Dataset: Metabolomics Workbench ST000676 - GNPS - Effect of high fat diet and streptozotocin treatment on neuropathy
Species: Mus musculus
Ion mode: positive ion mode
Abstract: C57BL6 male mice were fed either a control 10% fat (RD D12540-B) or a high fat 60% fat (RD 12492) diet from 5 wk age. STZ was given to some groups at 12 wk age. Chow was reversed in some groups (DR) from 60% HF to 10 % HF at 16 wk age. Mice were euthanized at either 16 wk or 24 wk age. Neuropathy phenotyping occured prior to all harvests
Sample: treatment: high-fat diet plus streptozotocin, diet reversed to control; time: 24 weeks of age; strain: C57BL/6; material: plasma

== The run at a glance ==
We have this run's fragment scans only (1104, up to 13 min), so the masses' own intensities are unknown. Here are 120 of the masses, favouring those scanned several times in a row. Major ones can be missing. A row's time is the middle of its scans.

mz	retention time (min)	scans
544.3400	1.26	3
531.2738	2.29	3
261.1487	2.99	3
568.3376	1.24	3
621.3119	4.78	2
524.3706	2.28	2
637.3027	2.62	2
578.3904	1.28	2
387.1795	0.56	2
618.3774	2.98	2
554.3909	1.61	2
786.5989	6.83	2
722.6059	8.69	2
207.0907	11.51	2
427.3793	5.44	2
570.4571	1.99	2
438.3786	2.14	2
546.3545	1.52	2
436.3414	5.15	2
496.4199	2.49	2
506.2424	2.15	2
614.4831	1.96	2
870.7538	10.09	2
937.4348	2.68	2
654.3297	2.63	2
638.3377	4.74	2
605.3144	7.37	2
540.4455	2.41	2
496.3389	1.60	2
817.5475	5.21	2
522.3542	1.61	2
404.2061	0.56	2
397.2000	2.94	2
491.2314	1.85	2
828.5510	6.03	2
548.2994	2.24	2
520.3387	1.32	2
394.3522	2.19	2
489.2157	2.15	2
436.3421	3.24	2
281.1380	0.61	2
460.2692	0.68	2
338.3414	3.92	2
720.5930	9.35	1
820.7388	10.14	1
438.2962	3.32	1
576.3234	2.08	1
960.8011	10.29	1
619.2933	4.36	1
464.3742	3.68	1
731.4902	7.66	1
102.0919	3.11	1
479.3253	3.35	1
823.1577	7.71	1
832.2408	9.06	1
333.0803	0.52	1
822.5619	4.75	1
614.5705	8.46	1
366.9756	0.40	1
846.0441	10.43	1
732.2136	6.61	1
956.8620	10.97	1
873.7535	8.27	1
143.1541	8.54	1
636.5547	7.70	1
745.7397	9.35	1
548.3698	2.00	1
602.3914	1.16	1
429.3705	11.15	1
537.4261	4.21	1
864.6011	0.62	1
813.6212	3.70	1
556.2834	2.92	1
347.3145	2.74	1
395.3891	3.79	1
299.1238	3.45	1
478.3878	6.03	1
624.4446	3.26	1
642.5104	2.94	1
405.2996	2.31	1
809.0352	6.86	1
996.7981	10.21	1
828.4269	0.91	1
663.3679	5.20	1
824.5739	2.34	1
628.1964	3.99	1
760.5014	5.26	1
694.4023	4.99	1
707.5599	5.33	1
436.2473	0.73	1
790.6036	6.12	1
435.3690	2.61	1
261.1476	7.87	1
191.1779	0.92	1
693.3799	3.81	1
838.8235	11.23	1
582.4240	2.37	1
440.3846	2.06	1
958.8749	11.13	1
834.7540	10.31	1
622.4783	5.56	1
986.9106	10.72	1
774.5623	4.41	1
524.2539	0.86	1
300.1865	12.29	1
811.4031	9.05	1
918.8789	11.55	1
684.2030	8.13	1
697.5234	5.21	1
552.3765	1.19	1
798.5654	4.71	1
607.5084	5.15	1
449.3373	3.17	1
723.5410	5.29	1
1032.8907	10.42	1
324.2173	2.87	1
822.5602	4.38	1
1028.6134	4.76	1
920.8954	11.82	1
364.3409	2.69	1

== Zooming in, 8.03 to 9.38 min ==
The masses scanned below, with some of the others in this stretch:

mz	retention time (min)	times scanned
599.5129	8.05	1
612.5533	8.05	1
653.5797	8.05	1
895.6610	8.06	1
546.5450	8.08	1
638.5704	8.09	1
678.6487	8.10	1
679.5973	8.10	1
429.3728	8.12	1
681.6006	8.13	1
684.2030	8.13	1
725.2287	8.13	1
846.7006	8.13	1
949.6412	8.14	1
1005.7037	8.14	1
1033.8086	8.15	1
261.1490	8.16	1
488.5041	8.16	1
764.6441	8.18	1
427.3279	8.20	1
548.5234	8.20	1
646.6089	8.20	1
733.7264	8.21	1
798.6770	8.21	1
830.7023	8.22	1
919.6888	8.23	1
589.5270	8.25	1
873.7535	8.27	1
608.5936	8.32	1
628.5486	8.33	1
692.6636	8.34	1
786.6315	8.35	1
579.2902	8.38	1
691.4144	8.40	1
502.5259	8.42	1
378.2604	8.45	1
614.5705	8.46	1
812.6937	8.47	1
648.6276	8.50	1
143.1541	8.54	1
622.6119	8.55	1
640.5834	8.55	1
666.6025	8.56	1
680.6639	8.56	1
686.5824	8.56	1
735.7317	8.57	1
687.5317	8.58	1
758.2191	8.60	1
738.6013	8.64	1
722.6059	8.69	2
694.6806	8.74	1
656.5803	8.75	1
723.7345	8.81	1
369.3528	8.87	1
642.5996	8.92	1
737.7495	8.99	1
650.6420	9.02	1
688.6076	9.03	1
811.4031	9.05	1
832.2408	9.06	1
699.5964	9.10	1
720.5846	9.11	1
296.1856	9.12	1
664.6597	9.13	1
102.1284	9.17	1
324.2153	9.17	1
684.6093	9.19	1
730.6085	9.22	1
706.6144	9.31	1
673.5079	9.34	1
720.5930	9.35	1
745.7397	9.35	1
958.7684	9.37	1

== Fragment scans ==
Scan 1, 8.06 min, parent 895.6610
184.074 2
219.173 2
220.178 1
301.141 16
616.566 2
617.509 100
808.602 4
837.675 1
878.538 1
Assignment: Tentative composition C50H97KO8P+. Another ion of the same compound would help confirm this.
Assigned peaks:
617.509: C39H69O5+

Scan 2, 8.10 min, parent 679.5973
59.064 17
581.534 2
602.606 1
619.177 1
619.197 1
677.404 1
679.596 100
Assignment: Tentative composition C41H79N2O5+. Another ion of the same compound would help confirm this.

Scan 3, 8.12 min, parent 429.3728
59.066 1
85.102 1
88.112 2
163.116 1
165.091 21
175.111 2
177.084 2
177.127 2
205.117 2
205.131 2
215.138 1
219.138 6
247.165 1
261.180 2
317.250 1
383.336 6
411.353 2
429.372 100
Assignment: Tentative composition C29H49O2+.
Assigned peaks:
85.102: C6H13+
165.091: C10H13O2+
175.111: C12H15O+
177.127: C12H17O+
219.138: C14H19O2+
429.372: precursor

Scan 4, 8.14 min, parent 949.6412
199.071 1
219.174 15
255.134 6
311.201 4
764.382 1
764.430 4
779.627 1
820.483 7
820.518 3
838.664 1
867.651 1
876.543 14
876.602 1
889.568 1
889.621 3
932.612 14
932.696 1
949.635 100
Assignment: Mass differences fit NH3 to 932.612, C2H4O2 to 889.621.

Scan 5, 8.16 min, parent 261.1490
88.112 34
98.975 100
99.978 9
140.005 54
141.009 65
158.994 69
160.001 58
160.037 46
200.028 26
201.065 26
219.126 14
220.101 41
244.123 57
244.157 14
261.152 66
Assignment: Mass differences fit NH3 to 244.123. Low-mass fragments fit 88.112 C5H14N+.

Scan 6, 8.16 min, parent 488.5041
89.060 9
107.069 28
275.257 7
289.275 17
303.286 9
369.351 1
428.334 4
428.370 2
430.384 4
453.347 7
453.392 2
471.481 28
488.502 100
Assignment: Low-mass fragments fit 107.069 C4H11O3+, 89.060 C4H9O2+. Often a marker: 89.060 (polyethylene glycol unit); isomers are possible.

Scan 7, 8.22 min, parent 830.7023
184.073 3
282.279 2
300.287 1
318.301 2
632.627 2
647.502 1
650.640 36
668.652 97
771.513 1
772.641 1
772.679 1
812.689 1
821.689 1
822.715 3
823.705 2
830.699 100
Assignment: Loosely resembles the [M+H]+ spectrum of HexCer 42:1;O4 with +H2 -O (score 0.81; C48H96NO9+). Mass differences fit C6H10O5 to 668.652, C6H12O6 to 650.640.

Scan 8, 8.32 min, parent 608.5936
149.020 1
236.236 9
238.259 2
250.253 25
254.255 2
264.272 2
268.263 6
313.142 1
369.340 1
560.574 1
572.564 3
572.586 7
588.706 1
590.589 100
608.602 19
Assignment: A weak lead: Cer 39:1;O2, C39H77NO3, [M+H]+.
Assigned peaks:
236.236: C16H30N+
250.253: C17H32N+
268.263: C17H34NO+
590.589: C39H76NO2+ (loss of H2O)
608.602: precursor

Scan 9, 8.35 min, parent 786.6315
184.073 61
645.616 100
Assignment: Tentative composition C45H89NO7P+. This scan alone may not settle the call.
Assigned peaks:
184.073: C5H15NO4P+
645.616: C43H81O3+

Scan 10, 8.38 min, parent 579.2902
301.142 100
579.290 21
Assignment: Tentative composition C32H44NaO8+. This scan alone may not settle the call.

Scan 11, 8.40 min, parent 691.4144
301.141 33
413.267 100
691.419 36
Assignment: Ion formula C40H60NaO8+; adduct and structure open. This scan alone may not settle the call.

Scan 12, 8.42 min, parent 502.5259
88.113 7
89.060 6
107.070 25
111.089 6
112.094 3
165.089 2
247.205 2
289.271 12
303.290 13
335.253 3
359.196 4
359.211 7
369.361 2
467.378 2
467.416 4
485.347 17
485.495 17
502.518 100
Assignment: Low-mass fragments fit 107.070 C4H11O3+, 89.060 C4H9O2+. Often a marker: 89.060 (polyethylene glycol unit); isomers are possible.

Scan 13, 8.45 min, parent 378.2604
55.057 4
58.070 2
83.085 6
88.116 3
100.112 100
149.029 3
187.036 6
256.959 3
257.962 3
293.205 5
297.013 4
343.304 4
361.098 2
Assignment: Formula candidates: C17H36N3O6+, score 0.15. Low-mass fragments fit 100.112 C6H14N+, 83.085 C6H11+.

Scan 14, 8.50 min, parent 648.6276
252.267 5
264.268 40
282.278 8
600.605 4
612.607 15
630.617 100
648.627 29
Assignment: Fragments are those of a ceramide. Mass fits Cer 18:1;O2/24:1, C42H81NO3, as [M+H]+.
Assigned peaks:
252.267: C17H34N+
264.268: C18H34N+
282.278: C18H36NO+
612.607: C42H78NO+ (loss of 2 H2O)
630.617: C42H80NO2+ (loss of H2O)
648.627: precursor

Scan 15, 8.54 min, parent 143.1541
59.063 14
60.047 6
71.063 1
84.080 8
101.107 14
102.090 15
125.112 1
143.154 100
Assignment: C8H19N2+; most likely C8H18N2 as [M+H]+. No structure assigned.

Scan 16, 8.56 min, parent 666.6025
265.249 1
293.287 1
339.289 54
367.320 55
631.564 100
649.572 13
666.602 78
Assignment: The fragments point to diacylglycerol: DG 18:1_20:1, C41H76O5, [M+NH4]+.
Assigned peaks:
339.289: C21H39O3+
367.320: C23H43O3+
631.564: C41H75O4+ (loss of H2O + NH3)
649.572: C41H77O5+ (loss of NH3)
666.602: precursor

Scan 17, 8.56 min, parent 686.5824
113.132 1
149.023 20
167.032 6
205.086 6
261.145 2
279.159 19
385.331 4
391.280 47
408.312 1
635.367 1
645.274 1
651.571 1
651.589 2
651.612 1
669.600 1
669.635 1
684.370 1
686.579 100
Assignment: Comes out with scan 14, and together they fit one molecule, C42H81NO3, as [M+H]+ there and [M+K]+ here. The ion is then C42H81KNO3+.

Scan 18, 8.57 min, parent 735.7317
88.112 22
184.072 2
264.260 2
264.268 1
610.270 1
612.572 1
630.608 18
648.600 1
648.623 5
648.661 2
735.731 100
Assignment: Formula candidates: C47H95N2O3+, score 0.08. Low-mass fragments fit 88.112 C5H14N+.

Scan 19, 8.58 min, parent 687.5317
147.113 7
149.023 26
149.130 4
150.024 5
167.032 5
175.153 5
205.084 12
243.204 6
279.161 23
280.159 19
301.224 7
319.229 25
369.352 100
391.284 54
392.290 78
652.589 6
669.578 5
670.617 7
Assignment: Elutes with scan 16, and the two masses fit one molecule, C41H76O5, as [M+NH4]+ there and [M+K]+ here. So this ion is probably C41H76KO5+.
Assigned peaks:
149.023: C8H5O3+
205.084: C12H13O3+
279.161: C16H23O4+
280.159: C18H25K+•
369.352: C27H45+
391.284: C24H39O4+
392.290: C24H40O4+•

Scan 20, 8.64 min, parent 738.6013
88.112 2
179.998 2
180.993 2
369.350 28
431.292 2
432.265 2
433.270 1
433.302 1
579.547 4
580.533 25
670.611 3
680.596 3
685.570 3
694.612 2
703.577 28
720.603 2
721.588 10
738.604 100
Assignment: Tentative composition C47H80NO5+.
Assigned peaks:
369.350: C27H45+
579.547: C41H71O+
580.533: C36H70NO4+
680.596: C45H78NO3+ (loss of C2H2O2)
694.612: C46H80NO3+ (loss of CO2)
738.604: precursor

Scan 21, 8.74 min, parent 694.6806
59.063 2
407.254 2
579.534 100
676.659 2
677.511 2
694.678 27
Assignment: Likely inorganic or metal-containing ion.

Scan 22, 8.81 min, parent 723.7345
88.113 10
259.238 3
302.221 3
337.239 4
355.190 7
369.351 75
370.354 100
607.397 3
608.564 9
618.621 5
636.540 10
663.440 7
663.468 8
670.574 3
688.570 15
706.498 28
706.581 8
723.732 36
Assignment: Formula candidates: C46H95N2O3+, score 0.42. Low-mass fragments fit 88.113 C5H14N+.

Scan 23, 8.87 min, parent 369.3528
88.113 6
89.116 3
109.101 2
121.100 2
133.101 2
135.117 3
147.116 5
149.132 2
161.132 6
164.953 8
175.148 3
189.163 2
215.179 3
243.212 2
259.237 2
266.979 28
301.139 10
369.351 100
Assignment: Ion formula C27H45+; adduct and structure open.

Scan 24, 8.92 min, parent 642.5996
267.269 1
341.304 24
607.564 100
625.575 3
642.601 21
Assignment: Tentative composition C39H80NO5+.
Assigned peaks:
341.304: C21H41O3+
607.564: C39H75O4+ (loss of H2O + NH3)
642.601: precursor

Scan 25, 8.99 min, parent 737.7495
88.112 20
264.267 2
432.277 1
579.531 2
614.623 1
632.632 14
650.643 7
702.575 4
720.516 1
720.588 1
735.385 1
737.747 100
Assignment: Formula candidates: C47H97N2O3+, score 0.23. Low-mass fragments fit 88.112 C5H14N+.

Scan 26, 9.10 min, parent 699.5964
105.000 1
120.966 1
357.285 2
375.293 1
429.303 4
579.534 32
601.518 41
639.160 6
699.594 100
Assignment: Likely inorganic or metal-containing ion.

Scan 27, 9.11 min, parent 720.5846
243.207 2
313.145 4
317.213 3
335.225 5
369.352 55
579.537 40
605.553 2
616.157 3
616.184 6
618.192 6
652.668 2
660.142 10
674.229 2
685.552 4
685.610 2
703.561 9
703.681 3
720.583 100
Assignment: Formula candidates: C40H83NO7P+, score 0.24. Mass differences fit NH3 to 703.561.

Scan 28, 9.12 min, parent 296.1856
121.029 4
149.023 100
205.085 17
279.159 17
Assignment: [M+NH4]+ of C16H22O4; probably Dibutyl phthalate, CCCCOC(=O)c1ccccc1C(=O)OCCCC or a near isomer. Likely class: Benzene and substituted derivatives.
Chance of each structure for C16H22O4 [M+NH4]+:
Dibutyl phthalate, CCCCOC(=O)c1ccccc1C(=O)OCCCC: 45%
Diisobutyl phthalate, CC(C)COC(=O)c1ccccc1C(=O)OCC(C)C: 3%
other: 52%
Assigned peaks:
149.023: C8H5O3+
279.159: C16H23O4+ (loss of NH3)

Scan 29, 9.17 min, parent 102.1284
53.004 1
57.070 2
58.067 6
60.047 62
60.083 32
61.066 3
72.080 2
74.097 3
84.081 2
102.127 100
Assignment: Tentative composition C6H16N+.

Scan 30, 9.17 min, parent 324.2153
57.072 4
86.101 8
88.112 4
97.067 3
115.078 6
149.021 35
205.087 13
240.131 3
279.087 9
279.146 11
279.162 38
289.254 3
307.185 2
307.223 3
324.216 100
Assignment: Tentative composition C18H30NO4+. The call may need more than this one scan.

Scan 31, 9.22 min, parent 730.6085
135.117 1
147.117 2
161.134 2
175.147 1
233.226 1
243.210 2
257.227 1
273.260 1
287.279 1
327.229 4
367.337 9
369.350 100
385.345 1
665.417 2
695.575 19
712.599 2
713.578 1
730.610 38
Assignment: Likely the lipid CE 22:6;O (C49H76O3, [M+NH4]+).
Assigned peaks:
367.337: C27H43+
369.350: C27H45+
695.575: C49H75O2+ (loss of H2O + NH3)
730.610: precursor

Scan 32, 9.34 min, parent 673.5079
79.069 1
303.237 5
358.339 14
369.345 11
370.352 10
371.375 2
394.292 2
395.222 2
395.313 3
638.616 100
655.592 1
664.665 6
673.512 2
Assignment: Likely inorganic or metal-containing ion. This scan alone may not settle the call.

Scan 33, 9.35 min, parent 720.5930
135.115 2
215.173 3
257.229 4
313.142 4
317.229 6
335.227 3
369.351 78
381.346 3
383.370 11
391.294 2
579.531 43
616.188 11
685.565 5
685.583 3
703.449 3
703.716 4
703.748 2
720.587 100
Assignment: [M+NH4]+ of C47H74O4; best candidate, uncertain: CCCCCC(O)C=CC1C(=O)C=CC1CC=CCCCC(=O)OC1CCC2(C)C(=CCC3C2CCC2(C)C(C(C)CCCC(C)C)CCC32)C1. Likely class: Steroids and steroid derivatives. This scan alone may not settle the call.
Chance of each structure for C47H74O4 [M+NH4]+:
CCCCCC(O)C=CC1C(=O)C=CC1CC=CCCCC(=O)OC1CCC2(C)C(=CCC3C2CCC2(C)C(C(C)CCCC(C)C)CCC32)C1: 57%
other: 43%
Assigned peaks:
313.142: C19H21O4+
369.351: C27H45+
579.531: C37H71O4+
720.587: precursor

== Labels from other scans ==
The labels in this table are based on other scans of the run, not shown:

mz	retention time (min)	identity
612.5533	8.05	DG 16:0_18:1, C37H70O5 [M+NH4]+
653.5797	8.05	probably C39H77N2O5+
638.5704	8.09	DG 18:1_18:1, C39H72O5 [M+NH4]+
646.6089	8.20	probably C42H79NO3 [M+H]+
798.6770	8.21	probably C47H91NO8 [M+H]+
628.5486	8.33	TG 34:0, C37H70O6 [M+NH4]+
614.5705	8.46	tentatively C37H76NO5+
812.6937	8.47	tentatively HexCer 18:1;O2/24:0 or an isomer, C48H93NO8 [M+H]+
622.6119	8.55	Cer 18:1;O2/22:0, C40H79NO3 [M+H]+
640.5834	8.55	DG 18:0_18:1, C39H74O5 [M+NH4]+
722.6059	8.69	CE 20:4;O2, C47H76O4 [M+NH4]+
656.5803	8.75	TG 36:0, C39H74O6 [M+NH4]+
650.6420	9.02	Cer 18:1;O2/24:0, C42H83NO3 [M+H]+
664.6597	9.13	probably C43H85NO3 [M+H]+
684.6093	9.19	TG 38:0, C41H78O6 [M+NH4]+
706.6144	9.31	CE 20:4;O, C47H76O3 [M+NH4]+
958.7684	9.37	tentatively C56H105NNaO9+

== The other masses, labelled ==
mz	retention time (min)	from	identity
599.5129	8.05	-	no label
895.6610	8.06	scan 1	tentatively C50H97KO8P+
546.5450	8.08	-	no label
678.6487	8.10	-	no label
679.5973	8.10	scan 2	tentatively C41H79N2O5+
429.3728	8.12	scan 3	tentatively C29H49O2+
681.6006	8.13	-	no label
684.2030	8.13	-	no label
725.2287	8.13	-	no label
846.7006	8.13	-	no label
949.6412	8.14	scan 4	no label
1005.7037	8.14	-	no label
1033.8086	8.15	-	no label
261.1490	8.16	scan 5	no label
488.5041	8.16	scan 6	no label
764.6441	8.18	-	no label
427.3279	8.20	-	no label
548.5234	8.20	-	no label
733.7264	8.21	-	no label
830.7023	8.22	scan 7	no label
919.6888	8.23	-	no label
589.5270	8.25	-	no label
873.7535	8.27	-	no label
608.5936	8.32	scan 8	tentatively Cer 39:1;O2, C39H77NO3 [M+H]+
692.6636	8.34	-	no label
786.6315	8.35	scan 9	tentatively C45H89NO7P+
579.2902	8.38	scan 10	tentatively C32H44NaO8+
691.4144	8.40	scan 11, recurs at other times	probably C40H60NaO8+ (perhaps background, or a peak's tail)
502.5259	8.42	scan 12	no label
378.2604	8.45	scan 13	no label
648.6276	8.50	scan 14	Cer 18:1;O2/24:1, C42H81NO3 [M+H]+
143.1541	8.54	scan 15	probably C8H18N2 [M+H]+
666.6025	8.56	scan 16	DG 18:1_20:1, C41H76O5 [M+NH4]+
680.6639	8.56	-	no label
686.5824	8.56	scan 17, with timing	probably [M+K]+ of the molecule that gives 648.6276 (Cer 18:1;O2/24:1)
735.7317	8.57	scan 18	no label
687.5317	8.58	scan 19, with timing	probably [M+K]+ of the molecule that gives 666.6025 (DG 18:1_20:1)
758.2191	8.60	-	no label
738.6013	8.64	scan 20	tentatively C47H80NO5+
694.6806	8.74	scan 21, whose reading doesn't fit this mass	no label
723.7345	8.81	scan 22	no label
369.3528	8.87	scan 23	probably C27H45+
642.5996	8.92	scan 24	tentatively C39H80NO5+
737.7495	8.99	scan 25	no label
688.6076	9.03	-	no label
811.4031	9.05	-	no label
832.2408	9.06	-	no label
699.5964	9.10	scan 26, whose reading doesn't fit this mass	no label
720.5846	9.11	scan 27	no label
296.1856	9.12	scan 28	likely Dibutyl phthalate or an isomer, C16H22O4 [M+NH4]+, usually a lab contaminant
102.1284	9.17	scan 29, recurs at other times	tentatively C6H16N+ (perhaps background, or a peak's tail)
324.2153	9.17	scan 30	tentatively C18H30NO4+
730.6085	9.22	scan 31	likely CE 22:6;O, C49H76O3 [M+NH4]+
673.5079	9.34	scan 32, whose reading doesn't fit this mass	no label
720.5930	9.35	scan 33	tentatively CCCCCC(O)C=CC1C(=O)C=CC1CC=CCCCC(=O)OC1CCC2(C)C(=CCC3C2CCC2(C)C(C(C)CCCC(C)C)CCC32)C1, C47H74O4 [M+NH4]+
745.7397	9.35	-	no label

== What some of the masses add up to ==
- At 8.50 min, 2 masses probably come from one molecule, Cer 18:1;O2/24:1 (C42H81NO3): 648.6276 [M+H]+ and 686.5824 [M+K]+.
- At 8.56 min, 2 masses probably come from one molecule, DG 18:1_20:1 (C41H76O5): 666.6025 [M+NH4]+ and 687.5317 [M+K]+.